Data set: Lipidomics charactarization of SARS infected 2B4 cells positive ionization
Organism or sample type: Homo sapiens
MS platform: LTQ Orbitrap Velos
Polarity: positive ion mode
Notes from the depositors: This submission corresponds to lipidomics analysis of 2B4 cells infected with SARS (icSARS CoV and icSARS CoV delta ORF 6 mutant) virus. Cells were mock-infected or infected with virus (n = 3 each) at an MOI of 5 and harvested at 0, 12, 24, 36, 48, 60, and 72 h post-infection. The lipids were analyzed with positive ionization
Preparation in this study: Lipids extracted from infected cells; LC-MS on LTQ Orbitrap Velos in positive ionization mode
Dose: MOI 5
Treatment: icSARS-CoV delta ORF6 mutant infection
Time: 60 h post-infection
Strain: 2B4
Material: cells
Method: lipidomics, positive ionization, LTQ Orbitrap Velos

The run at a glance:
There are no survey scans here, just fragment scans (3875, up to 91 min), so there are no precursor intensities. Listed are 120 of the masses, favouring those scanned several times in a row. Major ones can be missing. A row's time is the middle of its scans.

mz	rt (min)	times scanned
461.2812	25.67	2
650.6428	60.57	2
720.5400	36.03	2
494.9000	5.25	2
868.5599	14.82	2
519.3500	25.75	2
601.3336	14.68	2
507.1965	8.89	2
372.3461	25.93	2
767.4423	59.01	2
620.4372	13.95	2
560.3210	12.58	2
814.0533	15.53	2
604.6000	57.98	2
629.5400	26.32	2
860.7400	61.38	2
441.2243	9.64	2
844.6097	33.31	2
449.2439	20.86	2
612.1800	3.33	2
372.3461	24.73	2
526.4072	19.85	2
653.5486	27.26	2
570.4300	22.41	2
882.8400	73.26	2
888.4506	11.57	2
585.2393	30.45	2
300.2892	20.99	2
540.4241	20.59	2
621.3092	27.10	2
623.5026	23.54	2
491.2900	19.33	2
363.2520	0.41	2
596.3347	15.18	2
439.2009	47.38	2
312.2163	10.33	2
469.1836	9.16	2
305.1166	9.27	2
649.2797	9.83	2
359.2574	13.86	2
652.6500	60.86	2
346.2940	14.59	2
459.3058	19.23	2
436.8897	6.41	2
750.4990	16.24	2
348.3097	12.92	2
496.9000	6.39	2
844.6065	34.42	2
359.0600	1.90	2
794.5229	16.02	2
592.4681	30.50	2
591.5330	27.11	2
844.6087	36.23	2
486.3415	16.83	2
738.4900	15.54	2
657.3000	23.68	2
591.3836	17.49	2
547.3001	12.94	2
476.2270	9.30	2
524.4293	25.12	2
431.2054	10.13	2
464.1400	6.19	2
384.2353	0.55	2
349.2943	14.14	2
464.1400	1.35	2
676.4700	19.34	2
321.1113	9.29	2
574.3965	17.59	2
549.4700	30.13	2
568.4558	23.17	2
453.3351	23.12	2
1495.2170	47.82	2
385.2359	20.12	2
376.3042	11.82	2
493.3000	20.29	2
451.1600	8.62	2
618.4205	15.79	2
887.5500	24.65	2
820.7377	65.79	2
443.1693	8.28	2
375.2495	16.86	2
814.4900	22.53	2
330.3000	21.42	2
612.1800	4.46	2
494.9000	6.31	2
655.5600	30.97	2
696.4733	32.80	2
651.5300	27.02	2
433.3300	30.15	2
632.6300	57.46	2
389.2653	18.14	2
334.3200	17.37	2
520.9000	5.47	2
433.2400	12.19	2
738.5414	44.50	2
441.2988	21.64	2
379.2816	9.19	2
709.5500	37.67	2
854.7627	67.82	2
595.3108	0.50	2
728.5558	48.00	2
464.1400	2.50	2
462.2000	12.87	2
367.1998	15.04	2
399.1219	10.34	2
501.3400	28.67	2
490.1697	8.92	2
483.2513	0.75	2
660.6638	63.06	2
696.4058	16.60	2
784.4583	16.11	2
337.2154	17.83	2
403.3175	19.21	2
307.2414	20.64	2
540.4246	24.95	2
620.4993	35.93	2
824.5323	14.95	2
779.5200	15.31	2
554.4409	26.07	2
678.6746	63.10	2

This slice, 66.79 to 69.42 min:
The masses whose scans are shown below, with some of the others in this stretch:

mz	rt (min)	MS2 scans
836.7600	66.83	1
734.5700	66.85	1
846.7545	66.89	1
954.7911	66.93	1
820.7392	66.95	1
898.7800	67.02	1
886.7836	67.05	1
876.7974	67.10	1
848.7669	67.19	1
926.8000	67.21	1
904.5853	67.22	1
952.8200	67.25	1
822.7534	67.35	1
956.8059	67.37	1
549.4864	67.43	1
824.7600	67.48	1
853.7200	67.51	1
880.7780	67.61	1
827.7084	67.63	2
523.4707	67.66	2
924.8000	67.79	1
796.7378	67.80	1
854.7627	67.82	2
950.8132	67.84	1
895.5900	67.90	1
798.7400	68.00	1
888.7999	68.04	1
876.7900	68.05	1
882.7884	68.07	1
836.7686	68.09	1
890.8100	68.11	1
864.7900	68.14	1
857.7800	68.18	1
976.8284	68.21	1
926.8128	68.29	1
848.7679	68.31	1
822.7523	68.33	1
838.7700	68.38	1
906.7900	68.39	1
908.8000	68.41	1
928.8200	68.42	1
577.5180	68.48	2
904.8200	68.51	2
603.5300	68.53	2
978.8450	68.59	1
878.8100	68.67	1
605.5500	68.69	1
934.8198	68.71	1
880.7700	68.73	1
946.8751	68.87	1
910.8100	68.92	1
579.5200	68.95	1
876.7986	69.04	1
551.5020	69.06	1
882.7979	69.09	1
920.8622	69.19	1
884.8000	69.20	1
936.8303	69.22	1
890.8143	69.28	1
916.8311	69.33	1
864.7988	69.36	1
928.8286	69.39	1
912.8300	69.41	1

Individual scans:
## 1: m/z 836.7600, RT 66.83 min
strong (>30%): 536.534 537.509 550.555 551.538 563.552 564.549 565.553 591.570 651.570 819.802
Best ion formula, uncertain: C52H100NO6+. The selected precursor is its M+2 isotope peak.

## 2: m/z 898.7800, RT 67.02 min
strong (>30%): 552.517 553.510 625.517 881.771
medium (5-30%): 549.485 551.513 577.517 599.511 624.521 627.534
Best ion formula, uncertain: C57H104NO6+.

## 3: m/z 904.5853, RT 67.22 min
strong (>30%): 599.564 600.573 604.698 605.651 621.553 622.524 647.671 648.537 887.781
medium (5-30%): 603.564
Best ion formula, uncertain: C47H87NO13P+. This scan alone may not settle the call.
Annotated peaks:
- 648.537 = C36H74NO8+
- 647.671 = C44H87O2+
- 622.524 = C34H72NO8+
- 600.573 = C40H74NO2+

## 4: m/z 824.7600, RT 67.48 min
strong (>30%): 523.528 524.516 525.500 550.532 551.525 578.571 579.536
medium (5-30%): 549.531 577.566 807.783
Best ion formula, uncertain: C51H100NO6+. The selected precursor is its M+2 isotope peak.

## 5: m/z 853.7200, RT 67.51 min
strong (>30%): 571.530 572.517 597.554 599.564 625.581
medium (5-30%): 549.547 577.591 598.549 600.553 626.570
Best ion formula, uncertain: C53H98NaO6+.
Annotated peaks:
- 599.564 = C37H75O5+
- 597.554 = C39H74NaO2+
- 577.591 = C39H77O2+
- 572.517 = C38H68O3+•
- 571.530 = C35H71O5+

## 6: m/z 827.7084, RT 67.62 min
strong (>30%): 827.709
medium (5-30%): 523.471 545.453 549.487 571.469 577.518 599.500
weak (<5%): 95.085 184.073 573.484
Ion C51H96NaO6+, likely [M+Na]+ of C51H96O6; structure open. Class: Glycerolipids.
Annotated peaks:
- 827.709 = C51H96NaO6+ precursor
- 599.500 = C37H68NaO4+
- 571.469 = C35H64NaO4+
- 95.085 = C7H11+

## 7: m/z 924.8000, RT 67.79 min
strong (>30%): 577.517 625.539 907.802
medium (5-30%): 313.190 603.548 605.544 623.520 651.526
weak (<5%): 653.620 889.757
Ion formula C59H106NO6+; adduct and structure open. Class: Glycerolipids.
Annotated peaks:
- 907.802 = C59H105NO5+•
- 653.620 = C45H81O2+
- 625.539 = C38H73O6+
- 603.548 = C43H71O+
- 577.517 = C37H69O4+

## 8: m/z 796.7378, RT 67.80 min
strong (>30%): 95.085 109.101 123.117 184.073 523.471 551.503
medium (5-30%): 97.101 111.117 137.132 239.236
[M+NH4]+ of TG 46:0, C49H94O6 (rule-based lipid annotation).
Annotated peaks:
- 551.503 = C35H67O4+
- 523.471 = C33H63O4+
- 239.236 = C16H31O+
- 137.132 = C10H17+
- 123.117 = C9H15+
- 111.117 = C8H15+
- 109.101 = C8H13+
- 97.101 = C7H13+
- 95.085 = C7H11+

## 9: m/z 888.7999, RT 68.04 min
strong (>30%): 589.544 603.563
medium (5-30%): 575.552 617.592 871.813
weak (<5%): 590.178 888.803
Best ion formula, uncertain: C56H106NO6+.
Annotated peaks:
- 888.803 = C56H106NO6+ precursor
- 589.544 = C38H71NO3+•

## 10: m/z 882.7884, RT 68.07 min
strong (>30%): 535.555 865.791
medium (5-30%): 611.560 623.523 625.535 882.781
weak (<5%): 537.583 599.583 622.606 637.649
Best ion formula, uncertain: C57H104NO5+. This scan alone may not settle the call.
Annotated peaks:
- 882.781 = C57H104NO5+ precursor
- 865.791 = C57H103NO4+•
- 623.523 = C41H69NO3+•
- 611.560 = C38H75O5+

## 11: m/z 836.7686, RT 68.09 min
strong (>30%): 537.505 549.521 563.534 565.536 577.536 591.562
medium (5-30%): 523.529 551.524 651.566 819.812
Best ion formula, uncertain: C52H102NO6+. This scan alone may not settle the call.

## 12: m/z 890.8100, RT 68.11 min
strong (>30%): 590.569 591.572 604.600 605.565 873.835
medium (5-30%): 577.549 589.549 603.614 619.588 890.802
Best ion formula, uncertain: C56H106NO6+. The selected precursor is its M+2 isotope peak.

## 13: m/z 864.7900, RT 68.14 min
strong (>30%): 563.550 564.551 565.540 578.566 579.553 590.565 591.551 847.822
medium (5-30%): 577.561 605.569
Best ion formula, uncertain: C54H104NO6+. The selected precursor is its M+2 isotope peak.

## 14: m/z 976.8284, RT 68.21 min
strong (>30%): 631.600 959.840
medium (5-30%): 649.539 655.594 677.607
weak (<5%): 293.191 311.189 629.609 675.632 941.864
Best ion formula, uncertain: C63H110NO6+.
Annotated peaks:
- 677.607 = C43H81O5+
- 649.539 = C40H73O6+
- 631.600 = C42H79O3+

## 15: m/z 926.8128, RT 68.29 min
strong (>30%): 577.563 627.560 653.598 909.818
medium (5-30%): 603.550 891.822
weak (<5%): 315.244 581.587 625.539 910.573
Best ion formula, uncertain: C59H108NO6+.
Annotated peaks:
- 909.818 = C59H107NO5+•
- 627.560 = C41H73NO3+•
- 625.539 = C38H73O6+
- 581.587 = C38H77O3+

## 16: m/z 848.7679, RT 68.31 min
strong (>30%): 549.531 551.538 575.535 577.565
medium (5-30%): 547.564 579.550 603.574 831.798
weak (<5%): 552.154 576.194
Best ion formula, uncertain: C53H102NO6+.

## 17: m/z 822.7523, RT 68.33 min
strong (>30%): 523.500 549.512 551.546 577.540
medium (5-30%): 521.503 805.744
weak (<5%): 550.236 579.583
Best ion formula, uncertain: C51H100NO6+.

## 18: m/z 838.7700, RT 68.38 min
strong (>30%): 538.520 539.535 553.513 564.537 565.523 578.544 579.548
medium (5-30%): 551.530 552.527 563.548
Best ion formula, uncertain: C52H102NO6+. The selected precursor is its M+2 isotope peak.

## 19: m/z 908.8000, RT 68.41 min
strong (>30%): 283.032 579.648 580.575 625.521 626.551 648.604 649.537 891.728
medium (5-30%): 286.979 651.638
Best ion formula, uncertain: C59H106NO5+. This scan alone may not settle the call.
Annotated peaks:
- 626.551 = C41H72NO3+
- 625.521 = C41H69O4+

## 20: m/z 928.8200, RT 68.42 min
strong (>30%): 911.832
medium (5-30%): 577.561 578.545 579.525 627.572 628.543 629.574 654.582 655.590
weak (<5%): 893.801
Best ion formula, uncertain: C59H108NO6+. The selected precursor is its M+2 isotope peak.

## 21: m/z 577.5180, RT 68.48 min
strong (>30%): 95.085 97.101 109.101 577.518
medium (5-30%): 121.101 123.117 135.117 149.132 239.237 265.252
Ion formula C37H69O4+; adduct and structure open.
Annotated peaks:
- 577.518 = C37H69O4+ precursor
- 265.252 = C18H33O+
- 239.237 = C16H31O+
- 149.132 = C11H17+
- 135.117 = C10H15+
- 123.117 = C9H15+
- 121.101 = C9H13+
- 109.101 = C8H13+
- 97.101 = C7H13+
- 95.085 = C7H11+

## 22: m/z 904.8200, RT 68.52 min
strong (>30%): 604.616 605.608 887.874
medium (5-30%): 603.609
Best ion formula, uncertain: C57H108NO6+. The selected precursor is its M+2 isotope peak.

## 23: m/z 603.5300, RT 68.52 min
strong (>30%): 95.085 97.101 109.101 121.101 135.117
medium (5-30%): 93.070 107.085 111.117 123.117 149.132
Ion formula C39H71O4+; adduct and structure open. Class: Glycerolipids.
Annotated peaks:
- 149.132 = C11H17+
- 135.117 = C10H15+
- 123.117 = C9H15+
- 121.101 = C9H13+
- 111.117 = C8H15+
- 109.101 = C8H13+
- 107.085 = C8H11+
- 97.101 = C7H13+
- 95.085 = C7H11+
- 93.070 = C7H9+

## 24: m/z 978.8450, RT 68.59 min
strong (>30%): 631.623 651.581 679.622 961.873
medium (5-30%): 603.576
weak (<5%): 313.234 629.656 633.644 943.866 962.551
Best ion formula, uncertain: C63H112NO6+. This scan alone may not settle the call.
Annotated peaks:
- 679.622 = C43H83O5+

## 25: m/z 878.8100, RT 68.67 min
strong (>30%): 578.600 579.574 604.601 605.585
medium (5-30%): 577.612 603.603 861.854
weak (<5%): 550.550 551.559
Best ion formula, uncertain: C55H106NO6+. The selected precursor is its M+2 isotope peak.

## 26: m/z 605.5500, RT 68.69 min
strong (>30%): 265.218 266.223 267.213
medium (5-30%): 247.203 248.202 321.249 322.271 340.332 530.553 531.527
Best ion formula, uncertain: C39H73O4+. This scan alone may not settle the call.

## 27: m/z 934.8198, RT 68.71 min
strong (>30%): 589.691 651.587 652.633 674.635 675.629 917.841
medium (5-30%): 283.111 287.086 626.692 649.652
Best ion formula, uncertain: C61H108NO5+.

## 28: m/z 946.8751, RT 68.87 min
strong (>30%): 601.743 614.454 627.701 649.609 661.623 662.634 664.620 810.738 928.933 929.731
Best ion formula, uncertain: C60H116NO6+.

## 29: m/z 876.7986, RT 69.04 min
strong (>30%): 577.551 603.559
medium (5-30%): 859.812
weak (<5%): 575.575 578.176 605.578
Best ion formula, uncertain: C55H106NO6+.

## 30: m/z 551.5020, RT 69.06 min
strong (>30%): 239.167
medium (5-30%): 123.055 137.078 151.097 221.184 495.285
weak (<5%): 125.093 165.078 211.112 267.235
Ion formula C35H67O4+; adduct and structure open. This scan alone may not settle the call.

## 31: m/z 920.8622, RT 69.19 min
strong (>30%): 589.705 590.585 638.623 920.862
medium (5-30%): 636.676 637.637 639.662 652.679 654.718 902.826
Best ion formula, uncertain: C58H114NO6+. Class: Glycerolipids.
Annotated peaks:
- 920.862 = C58H114NO6+ precursor
- 902.826 = C58H110O6+•
- 639.662 = C42H87O3+
- 590.585 = C39H76NO2+

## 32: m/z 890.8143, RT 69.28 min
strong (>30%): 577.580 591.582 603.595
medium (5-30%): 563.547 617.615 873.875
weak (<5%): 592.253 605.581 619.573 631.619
Best ion formula, uncertain: C56H108NO6+. This scan alone may not settle the call.

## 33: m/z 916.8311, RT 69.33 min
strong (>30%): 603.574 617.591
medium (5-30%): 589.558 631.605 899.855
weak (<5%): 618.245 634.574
Best ion formula, uncertain: C58H110NO6+.

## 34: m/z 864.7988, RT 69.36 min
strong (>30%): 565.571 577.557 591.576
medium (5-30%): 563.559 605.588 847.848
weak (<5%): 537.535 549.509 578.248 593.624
Best ion formula, uncertain: C54H106NO6+.

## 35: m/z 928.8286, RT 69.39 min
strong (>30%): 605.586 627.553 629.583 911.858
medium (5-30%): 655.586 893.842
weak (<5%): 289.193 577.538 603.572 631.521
Ion formula C59H110NO6+; adduct and structure open. Class: Glycerolipids. This scan alone may not settle the call.
Annotated peaks:
- 655.586 = C40H79O6+
- 629.583 = C42H77O3+
- 627.553 = C38H75O6+
- 605.586 = C40H77O3+
- 603.572 = C40H75O3+

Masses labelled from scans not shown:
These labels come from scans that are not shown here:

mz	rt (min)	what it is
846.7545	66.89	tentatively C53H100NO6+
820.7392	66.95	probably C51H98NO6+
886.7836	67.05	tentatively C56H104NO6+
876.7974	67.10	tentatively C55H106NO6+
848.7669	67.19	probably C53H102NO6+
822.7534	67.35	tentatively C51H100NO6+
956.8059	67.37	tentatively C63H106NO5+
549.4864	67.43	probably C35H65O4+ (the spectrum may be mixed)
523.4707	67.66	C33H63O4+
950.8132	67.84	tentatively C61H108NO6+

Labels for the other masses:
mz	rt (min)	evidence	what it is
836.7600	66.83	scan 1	perhaps an isotope peak of C52H100NO6+
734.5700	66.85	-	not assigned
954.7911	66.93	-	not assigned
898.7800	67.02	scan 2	tentatively C57H104NO6+
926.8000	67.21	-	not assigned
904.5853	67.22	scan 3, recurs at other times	tentatively C47H87NO13P+ (perhaps background, or a peak's tail)
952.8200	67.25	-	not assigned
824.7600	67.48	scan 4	perhaps an isotope peak of C51H100NO6+
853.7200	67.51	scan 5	tentatively C53H98NaO6+
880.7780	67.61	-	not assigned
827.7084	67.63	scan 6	probably C51H96O6 [M+Na]+
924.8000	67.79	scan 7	C59H106NO6+
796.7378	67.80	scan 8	TG 46:0, C49H94O6 [M+NH4]+
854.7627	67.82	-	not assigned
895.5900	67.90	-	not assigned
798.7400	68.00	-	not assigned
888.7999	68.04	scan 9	tentatively C56H106NO6+
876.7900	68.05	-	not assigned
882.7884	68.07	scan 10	tentatively C57H104NO5+
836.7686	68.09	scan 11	tentatively C52H102NO6+
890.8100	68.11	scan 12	perhaps an isotope peak of C56H106NO6+
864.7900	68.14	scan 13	perhaps an isotope peak of C54H104NO6+
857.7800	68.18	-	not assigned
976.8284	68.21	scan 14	tentatively C63H110NO6+
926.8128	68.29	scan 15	tentatively C59H108NO6+
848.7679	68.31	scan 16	tentatively C53H102NO6+
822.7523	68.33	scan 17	tentatively C51H100NO6+
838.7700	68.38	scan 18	perhaps an isotope peak of C52H102NO6+
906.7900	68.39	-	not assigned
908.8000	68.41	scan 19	tentatively C59H106NO5+
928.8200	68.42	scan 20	perhaps an isotope peak of C59H108NO6+
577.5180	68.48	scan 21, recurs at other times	C37H69O4+ (perhaps background, or a peak's tail)
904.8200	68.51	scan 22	perhaps an isotope peak of C57H108NO6+
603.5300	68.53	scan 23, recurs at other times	C39H71O4+ (perhaps background, or a peak's tail)
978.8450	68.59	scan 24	tentatively C63H112NO6+
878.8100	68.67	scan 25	perhaps an isotope peak of C55H106NO6+
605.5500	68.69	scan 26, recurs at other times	tentatively C39H73O4+ (perhaps background, or a peak's tail)
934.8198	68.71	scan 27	tentatively C61H108NO5+
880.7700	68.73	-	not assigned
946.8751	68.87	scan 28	tentatively C60H116NO6+
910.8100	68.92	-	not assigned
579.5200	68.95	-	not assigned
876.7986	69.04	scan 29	tentatively C55H106NO6+
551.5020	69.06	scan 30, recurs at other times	probably C35H67O4+ (perhaps background, or a peak's tail)
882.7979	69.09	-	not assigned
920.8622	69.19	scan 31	tentatively C58H114NO6+
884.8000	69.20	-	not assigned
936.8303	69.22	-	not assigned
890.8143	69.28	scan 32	tentatively C56H108NO6+
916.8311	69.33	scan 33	tentatively C58H110NO6+
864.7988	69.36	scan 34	tentatively C54H106NO6+
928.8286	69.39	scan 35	probably C59H110NO6+
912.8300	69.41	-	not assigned